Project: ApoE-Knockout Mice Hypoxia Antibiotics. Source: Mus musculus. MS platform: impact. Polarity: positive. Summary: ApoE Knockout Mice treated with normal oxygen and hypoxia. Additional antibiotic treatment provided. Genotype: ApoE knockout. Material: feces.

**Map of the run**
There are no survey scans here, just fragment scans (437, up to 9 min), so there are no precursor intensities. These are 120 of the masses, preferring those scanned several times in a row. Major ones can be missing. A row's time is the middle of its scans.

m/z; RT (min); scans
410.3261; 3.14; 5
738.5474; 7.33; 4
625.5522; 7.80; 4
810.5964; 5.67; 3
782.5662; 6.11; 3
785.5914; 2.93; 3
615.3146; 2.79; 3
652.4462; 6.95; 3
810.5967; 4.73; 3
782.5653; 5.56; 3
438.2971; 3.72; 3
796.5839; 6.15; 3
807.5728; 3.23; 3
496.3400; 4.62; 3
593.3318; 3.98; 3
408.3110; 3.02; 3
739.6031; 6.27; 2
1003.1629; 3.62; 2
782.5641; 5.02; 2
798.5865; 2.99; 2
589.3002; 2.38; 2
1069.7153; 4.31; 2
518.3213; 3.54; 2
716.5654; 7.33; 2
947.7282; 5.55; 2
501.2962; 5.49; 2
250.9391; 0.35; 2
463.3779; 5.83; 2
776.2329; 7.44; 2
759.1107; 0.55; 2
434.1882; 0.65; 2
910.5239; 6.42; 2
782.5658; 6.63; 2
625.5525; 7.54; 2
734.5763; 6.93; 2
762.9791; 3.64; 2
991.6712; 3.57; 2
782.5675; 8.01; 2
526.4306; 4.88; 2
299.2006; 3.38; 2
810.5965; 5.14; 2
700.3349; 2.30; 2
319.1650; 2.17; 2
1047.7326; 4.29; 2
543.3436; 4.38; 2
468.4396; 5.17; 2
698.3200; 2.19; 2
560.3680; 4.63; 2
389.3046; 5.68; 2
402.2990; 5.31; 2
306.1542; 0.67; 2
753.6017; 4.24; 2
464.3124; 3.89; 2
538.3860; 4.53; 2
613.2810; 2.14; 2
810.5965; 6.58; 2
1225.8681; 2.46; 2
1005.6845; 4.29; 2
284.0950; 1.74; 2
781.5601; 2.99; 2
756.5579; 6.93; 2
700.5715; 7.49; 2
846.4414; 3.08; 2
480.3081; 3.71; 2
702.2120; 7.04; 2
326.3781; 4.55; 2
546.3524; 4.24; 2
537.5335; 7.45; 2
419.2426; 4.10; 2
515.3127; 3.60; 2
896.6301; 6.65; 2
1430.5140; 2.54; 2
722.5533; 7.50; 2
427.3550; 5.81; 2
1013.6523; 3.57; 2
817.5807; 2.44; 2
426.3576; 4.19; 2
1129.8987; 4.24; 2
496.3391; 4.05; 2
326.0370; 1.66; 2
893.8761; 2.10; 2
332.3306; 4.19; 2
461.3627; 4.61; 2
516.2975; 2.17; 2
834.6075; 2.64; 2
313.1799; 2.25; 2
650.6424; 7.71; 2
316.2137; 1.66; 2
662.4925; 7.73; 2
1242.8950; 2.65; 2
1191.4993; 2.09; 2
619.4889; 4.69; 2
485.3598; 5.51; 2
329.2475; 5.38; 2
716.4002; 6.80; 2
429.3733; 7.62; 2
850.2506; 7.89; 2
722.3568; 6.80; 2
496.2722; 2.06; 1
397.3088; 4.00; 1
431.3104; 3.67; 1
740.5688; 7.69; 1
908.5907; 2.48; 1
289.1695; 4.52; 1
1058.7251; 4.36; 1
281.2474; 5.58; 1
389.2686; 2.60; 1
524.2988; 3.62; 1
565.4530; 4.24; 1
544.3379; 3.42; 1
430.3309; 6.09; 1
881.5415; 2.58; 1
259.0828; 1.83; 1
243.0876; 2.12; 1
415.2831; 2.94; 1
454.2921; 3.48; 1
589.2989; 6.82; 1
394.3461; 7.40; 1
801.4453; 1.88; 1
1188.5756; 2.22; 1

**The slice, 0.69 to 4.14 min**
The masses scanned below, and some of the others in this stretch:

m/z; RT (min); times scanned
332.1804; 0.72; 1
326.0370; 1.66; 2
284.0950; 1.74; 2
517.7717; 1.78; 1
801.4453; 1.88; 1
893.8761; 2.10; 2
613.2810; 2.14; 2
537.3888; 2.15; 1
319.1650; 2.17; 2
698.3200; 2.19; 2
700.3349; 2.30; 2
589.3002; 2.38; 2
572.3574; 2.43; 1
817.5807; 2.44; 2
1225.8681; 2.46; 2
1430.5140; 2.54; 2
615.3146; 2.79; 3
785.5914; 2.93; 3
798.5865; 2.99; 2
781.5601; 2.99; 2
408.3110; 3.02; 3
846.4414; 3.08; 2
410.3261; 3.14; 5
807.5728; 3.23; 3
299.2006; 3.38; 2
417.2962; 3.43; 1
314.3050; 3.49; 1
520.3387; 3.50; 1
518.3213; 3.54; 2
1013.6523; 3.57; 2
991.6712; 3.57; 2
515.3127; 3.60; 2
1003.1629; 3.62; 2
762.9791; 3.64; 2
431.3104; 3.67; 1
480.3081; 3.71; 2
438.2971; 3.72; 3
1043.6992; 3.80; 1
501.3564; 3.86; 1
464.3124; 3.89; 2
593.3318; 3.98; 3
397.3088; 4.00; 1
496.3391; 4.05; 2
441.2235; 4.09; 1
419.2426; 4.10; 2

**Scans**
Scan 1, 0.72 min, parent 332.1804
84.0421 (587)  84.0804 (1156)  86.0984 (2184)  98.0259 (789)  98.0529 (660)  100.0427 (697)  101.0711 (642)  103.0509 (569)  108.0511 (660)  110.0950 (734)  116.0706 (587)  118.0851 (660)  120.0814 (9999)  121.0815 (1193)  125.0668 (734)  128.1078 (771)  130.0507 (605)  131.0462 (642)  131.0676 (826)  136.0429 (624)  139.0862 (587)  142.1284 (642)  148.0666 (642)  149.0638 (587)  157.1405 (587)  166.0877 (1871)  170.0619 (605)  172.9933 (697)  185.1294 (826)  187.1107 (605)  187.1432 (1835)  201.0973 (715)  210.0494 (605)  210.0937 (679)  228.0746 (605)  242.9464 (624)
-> Low-mass fragments fit 130.0507 C5H8NO3+, 128.1078 C7H14NO+, 120.0814 C8H10N+, 116.0706 C5H10NO2+, 101.0711 C4H9N2O+, 84.0804 C5H10N+. Possible markers: 120.0814 (phenylalanine immonium).

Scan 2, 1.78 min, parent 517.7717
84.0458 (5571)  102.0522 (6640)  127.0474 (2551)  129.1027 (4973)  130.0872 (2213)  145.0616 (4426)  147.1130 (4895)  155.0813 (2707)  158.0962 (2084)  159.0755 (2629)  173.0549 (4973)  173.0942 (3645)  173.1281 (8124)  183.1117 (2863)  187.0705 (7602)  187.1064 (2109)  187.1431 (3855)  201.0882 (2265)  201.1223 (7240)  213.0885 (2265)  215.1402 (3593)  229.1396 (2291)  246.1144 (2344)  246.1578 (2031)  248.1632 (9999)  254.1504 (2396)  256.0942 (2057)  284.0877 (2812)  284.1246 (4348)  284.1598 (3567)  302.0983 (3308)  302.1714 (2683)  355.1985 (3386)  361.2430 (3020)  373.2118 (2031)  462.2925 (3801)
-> Low-mass fragments fit 173.0549 C6H9N2O4+, 158.0962 C11H12N+, 130.0872 C6H12NO2+, 129.1027 C6H13N2O+.

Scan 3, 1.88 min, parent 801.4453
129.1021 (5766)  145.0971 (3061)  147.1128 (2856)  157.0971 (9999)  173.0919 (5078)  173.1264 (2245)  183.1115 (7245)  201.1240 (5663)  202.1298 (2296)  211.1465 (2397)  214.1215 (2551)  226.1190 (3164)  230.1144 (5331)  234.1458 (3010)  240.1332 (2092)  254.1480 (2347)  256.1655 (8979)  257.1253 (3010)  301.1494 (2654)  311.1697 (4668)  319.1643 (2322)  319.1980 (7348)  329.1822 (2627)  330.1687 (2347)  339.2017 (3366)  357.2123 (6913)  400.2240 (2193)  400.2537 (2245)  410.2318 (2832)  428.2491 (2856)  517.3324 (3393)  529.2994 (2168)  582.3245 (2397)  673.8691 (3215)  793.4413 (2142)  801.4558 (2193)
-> Low-mass fragments fit 173.0919 C7H13N2O3+, 147.1128 C6H15N2O2+, 145.0971 C6H13N2O2+.

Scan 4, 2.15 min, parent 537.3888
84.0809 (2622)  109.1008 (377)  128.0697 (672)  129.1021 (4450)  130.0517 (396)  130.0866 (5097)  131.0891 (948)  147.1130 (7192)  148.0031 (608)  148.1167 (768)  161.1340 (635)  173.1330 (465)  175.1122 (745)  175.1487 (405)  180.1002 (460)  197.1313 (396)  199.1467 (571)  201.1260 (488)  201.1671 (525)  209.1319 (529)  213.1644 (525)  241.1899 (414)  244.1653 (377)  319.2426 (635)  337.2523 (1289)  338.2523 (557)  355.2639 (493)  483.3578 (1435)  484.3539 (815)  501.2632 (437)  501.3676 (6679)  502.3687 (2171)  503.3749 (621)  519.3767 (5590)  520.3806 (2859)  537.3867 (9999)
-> C30H53N2O6+; most likely C30H52N2O6 as [M+H]+. No structure assigned. Likely class: Steroids and steroid derivatives.
Annotated peaks:
  537.3867 C30H53N2O6+ (precursor)
  519.3767 C30H51N2O5+ (H2O lost)
  501.3676 C30H49N2O4+ (2 H2O lost)
  484.3539 C26H48N2O6+•
  483.3578 C30H47N2O3+ (3 H2O lost)
  338.2523 C16H36NO6+
  241.1899 C13H25N2O2+
  213.1644 C16H21+
  209.1319 C16H17+
  197.1313 C15H17+
  175.1487 C13H19+
  175.1122 C12H15O+
  173.1330 C13H17+
  147.1130 C6H15N2O2+
  130.0866 C6H12NO2+
  129.1021 C6H13N2O+
  128.0697 C6H10NO2+
  109.1008 C8H13+
  84.0809 C5H10N+

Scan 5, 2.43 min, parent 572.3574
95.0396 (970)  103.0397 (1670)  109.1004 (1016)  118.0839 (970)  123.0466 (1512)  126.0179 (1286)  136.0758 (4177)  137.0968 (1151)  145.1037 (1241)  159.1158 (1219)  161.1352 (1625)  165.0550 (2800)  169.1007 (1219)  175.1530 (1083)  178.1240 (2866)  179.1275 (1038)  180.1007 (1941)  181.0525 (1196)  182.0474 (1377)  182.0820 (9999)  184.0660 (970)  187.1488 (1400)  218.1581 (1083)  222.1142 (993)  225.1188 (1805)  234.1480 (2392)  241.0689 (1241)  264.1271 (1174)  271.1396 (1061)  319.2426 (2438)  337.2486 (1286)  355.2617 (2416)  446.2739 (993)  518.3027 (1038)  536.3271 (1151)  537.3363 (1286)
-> C33H50NO7+; most likely C33H49NO7 as [M+H]+. No structure assigned.
Annotated peaks:
  518.3027 C33H42O5+•
  355.2617 C24H35O2+
  319.2426 C24H31+
  234.1480 C14H20NO2+
  187.1488 C14H19+
  182.0820 C9H12NO3+
  181.0525 C12H7NO+•
  169.1007 C13H13+
  165.0550 C9H9O3+
  159.1158 C12H15+
  137.0968 C9H13O+
  136.0758 C8H10NO+
  126.0179 C5H4NO3+
  109.1004 C8H13+
  103.0397 C4H7O3+

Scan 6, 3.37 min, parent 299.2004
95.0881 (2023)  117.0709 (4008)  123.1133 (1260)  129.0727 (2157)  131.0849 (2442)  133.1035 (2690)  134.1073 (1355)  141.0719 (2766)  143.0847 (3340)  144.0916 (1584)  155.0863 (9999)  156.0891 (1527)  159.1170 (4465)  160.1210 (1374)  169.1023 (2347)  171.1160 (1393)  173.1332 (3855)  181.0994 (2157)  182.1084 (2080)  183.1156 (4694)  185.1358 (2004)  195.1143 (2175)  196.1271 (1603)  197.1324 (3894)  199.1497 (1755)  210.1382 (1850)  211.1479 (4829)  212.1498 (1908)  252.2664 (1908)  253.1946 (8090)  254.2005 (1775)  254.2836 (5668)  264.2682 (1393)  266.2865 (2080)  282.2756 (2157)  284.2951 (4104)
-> The ion is C20H27O2+.

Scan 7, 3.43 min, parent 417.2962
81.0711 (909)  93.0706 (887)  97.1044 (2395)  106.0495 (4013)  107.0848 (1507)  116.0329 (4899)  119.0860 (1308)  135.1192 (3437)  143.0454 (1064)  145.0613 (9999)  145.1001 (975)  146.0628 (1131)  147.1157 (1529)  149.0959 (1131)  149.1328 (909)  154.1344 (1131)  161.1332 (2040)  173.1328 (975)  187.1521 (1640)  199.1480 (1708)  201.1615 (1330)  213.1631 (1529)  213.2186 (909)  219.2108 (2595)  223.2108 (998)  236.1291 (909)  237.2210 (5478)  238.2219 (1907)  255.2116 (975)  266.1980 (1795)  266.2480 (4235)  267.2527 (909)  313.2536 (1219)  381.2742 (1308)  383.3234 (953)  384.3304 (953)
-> Ion formula probably C21H41N2O6+. This scan alone may not settle the call.
Annotated peaks:
  381.2742 C21H37N2O4+ (2 H2O lost)
  266.2480 C17H32NO+
  266.1980 C12H28NO5+
  255.2116 C19H27+
  237.2210 C16H29O+
  219.2108 C16H27+
  213.1631 C16H21+
  199.1480 C15H19+
  173.1328 C13H17+
  161.1332 C12H17+
  149.1328 C11H17+
  149.0959 C10H13O+
  145.0613 C5H9N2O3+
  143.0454 C5H7N2O3+
  119.0860 C9H11+
  107.0848 C8H11+
  106.0495 C3H8NO3+
  93.0706 C7H9+

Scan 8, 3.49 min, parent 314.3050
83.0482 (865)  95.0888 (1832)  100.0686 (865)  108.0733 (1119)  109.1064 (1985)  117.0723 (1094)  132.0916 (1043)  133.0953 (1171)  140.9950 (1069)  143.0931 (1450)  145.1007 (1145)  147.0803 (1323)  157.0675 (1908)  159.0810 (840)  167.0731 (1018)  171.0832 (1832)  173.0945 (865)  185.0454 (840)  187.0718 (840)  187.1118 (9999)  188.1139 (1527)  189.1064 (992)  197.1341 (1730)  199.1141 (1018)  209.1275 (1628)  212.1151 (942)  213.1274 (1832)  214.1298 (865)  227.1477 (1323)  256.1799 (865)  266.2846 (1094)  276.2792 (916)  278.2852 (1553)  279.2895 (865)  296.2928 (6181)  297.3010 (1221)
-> Ion formula probably C19H40NO2+. Some main peaks are unassigned, so the spectrum may be mixed.

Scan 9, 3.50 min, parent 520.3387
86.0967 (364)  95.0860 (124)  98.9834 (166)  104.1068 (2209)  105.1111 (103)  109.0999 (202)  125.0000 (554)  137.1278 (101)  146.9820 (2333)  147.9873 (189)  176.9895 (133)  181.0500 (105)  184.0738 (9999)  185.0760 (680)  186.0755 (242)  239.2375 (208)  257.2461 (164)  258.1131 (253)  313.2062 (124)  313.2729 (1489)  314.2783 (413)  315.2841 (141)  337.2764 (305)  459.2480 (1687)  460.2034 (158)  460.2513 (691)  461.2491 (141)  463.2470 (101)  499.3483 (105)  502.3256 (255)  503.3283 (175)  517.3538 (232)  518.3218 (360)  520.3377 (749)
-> Tentatively the lipid LPC 18:2 (C26H50NO7P, [M+H]+).
Annotated peaks:
  520.3377 C26H51NO7P+ (precursor)
  313.2729 C19H37O3+
  184.0738 C5H15NO4P+
  125.0000 C2H6O4P+
  104.1068 C5H14NO+

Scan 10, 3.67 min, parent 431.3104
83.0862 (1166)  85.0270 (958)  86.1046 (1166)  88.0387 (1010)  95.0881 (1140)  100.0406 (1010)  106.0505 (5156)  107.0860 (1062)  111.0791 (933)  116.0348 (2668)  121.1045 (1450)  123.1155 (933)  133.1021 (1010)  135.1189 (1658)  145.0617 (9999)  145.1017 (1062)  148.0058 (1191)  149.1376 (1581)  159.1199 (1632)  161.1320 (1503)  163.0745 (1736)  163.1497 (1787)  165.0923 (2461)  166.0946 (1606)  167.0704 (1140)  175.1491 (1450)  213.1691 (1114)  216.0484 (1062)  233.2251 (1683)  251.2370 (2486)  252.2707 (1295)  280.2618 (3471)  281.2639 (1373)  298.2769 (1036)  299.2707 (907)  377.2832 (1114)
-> C22H43N2O6+; most likely C22H42N2O6 as [M+H]+. No structure assigned. This scan alone may not settle the call.
Annotated peaks:
  299.2707 C17H35N2O2+
  280.2618 C18H34NO+
  251.2370 C17H31O+
  233.2251 C17H29+
  175.1491 C13H19+
  167.0704 C9H11O3+
  163.0745 C10H11O2+
  161.1320 C12H17+
  145.1017 C11H13+
  145.0617 C5H9N2O3+
  133.1021 C10H13+
  116.0348 C4H6NO3+
  107.0860 C8H11+
  106.0505 C3H8NO3+
  88.0387 C3H6NO2+
  83.0862 C6H11+

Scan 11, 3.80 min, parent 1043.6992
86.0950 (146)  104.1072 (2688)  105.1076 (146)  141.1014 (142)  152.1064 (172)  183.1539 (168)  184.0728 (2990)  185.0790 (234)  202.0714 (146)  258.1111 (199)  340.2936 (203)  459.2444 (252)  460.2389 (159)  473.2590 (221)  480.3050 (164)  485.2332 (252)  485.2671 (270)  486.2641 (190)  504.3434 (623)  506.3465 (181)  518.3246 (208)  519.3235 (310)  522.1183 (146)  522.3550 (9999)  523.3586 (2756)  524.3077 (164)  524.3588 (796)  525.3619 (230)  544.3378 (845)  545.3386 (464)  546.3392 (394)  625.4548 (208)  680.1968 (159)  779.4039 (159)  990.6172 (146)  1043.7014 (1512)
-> The ion is C52H105N2O14P2+. Some main peaks are unassigned, so the spectrum may be mixed.

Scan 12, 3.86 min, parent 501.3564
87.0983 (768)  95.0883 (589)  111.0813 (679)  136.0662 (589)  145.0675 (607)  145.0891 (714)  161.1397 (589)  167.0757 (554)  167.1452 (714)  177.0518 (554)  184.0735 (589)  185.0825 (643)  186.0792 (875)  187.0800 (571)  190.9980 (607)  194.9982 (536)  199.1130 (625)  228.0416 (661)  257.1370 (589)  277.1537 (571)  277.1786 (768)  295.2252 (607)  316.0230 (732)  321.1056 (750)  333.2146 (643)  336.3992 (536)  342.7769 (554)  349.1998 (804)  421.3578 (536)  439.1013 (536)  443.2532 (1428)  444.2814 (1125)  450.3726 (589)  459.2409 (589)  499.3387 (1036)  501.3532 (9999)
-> Low-mass fragments fit 161.1397 C6H17N4O+, 111.0813 C7H11O+.

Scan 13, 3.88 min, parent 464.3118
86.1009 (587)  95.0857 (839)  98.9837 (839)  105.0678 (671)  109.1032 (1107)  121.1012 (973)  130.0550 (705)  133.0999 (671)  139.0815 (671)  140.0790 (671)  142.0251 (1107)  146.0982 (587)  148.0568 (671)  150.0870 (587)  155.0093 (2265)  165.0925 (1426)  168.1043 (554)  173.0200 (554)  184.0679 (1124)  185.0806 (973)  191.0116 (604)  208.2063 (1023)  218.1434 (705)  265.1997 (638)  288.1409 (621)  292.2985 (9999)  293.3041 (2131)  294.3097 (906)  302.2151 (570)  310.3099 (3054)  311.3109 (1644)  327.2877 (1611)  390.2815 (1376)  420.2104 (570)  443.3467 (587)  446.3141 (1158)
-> C23H47NO6P+; most likely C23H46NO6P as [M+H]+. No structure assigned. Likely class: Glycerophospholipids.
Annotated peaks:
  327.2877 C20H39O3+
  310.3099 C20H40NO+
  292.2985 C20H38N+
  208.2063 C14H26N+
  173.0200 C3H10O6P+
  121.1012 C9H13+
  98.9837 H4O4P+
  95.0857 C7H11+

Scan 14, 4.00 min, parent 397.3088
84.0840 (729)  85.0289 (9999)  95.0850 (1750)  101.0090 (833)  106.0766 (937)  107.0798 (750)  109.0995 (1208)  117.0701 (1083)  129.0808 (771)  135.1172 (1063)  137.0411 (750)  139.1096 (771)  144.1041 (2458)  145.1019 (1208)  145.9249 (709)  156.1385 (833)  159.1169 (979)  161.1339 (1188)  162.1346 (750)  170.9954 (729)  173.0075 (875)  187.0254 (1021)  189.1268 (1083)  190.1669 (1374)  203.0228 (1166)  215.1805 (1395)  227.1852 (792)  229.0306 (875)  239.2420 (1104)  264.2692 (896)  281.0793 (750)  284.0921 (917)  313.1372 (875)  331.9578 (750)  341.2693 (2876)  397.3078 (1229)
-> Ion formula probably C27H41O2+.
Annotated peaks:
  397.3078 C27H41O2+ (precursor)
  215.1805 C16H23+
  189.1268 C13H17O+
  159.1169 C12H15+
  145.1019 C11H13+
  135.1172 C10H15+
  117.0701 C9H9+
  95.0850 C7H11+
  85.0289 C4H5O2+

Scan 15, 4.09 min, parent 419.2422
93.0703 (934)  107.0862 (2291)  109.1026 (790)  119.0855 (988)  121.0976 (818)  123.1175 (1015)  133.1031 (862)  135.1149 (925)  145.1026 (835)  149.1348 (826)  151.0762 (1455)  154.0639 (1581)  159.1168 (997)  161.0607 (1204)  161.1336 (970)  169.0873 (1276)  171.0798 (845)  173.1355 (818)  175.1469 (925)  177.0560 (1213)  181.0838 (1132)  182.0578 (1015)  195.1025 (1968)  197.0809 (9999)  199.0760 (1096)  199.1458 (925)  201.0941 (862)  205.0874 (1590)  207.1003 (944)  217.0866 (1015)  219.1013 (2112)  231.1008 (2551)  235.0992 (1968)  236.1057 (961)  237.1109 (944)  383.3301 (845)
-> Ion formula probably C24H35O6+.
Annotated peaks:
  237.1109 C13H17O4+
  231.1008 C14H15O3+
  219.1013 C13H15O3+
  217.0866 C13H13O3+
  207.1003 C12H15O3+
  199.0760 C13H11O2+
  197.0809 C10H13O4+
  195.1025 C11H15O3+
  182.0578 C9H10O4+•
  171.0798 C12H11O+
  161.1336 C12H17+
  161.0607 C10H9O2+
  159.1168 C12H15+
  151.0762 C9H11O2+
  123.1175 C9H15+
  119.0855 C9H11+
  107.0862 C8H11+
  93.0703 C7H9+

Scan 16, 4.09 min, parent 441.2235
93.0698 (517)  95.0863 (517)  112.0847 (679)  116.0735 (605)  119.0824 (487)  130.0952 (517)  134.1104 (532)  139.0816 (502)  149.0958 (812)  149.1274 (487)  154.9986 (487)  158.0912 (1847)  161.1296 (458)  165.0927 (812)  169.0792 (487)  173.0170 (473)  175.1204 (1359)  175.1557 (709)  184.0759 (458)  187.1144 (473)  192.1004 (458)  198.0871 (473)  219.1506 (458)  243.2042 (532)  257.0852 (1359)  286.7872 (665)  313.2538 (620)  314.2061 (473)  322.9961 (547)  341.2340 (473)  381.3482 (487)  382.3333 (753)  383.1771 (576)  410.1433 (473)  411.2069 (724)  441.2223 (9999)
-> Ion formula probably C24H34NaO6+. This scan alone may not settle the call.

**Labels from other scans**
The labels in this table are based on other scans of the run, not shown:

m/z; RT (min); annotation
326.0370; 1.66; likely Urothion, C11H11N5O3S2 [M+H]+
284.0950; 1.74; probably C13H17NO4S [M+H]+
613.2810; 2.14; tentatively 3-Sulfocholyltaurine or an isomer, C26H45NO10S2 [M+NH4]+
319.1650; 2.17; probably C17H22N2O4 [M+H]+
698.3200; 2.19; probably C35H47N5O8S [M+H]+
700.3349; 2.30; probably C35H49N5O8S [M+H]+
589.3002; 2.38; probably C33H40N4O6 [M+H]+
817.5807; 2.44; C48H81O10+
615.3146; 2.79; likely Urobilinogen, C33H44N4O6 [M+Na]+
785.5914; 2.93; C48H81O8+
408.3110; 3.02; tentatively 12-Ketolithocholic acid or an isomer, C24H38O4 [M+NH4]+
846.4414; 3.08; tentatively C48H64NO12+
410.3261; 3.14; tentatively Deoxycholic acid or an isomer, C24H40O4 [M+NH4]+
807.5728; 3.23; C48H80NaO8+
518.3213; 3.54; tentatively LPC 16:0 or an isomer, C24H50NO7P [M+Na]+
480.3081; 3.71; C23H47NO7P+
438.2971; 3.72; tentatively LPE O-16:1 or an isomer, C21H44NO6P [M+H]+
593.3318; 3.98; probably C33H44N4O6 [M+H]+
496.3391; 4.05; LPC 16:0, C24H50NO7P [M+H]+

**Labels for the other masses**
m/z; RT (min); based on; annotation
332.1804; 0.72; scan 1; unknown
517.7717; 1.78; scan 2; unknown
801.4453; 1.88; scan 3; unknown
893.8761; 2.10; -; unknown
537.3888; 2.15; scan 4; probably C30H52N2O6 [M+H]+
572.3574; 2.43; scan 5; probably C33H49NO7 [M+H]+
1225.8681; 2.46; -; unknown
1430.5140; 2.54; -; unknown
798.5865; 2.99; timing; probably [2M+NH4]+ of the molecule that gives 408.3110 (tentatively 12-Ketolithocholic acid or an isomer)
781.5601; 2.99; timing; probably [2M+H]+ of the molecule that gives 408.3110 (tentatively 12-Ketolithocholic acid or an isomer)
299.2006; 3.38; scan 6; probably C20H27O2+
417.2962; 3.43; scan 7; tentatively C21H41N2O6+
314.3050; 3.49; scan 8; tentatively C19H40NO2+ (the spectrum may be mixed)
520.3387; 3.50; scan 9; tentatively LPC 18:2, C26H50NO7P [M+H]+
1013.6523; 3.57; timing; probably [2M+Na]+ of the molecule that gives 518.3213 (tentatively LPC 16:0 or an isomer)
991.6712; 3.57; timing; probably [2M+H]+ of the molecule that gives 518.3213 (tentatively LPC 16:0 or an isomer)
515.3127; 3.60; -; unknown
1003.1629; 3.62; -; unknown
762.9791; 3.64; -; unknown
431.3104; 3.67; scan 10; probably C22H42N2O6 [M+H]+
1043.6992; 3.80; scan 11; probably C52H105N2O14P2+ (the spectrum may be mixed)
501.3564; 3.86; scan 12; unknown
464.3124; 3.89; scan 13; probably C23H46NO6P [M+H]+
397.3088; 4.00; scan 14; tentatively C27H41O2+
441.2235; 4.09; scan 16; tentatively C24H34NaO6+
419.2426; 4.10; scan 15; tentatively C24H35O6+

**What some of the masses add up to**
- At 3.02 min, 3 masses probably come from one molecule, tentatively 12-Ketolithocholic acid or an isomer (C24H38O4): 408.3110 [M+NH4]+, 781.5601 [2M+H]+ and 798.5865 [2M+NH4]+.
- At 3.54 min, 3 masses probably come from one molecule, tentatively LPC 16:0 or an isomer (C24H50NO7P): 518.3213 [M+Na]+, 991.6712 [2M+H]+ and 1013.6523 [2M+Na]+.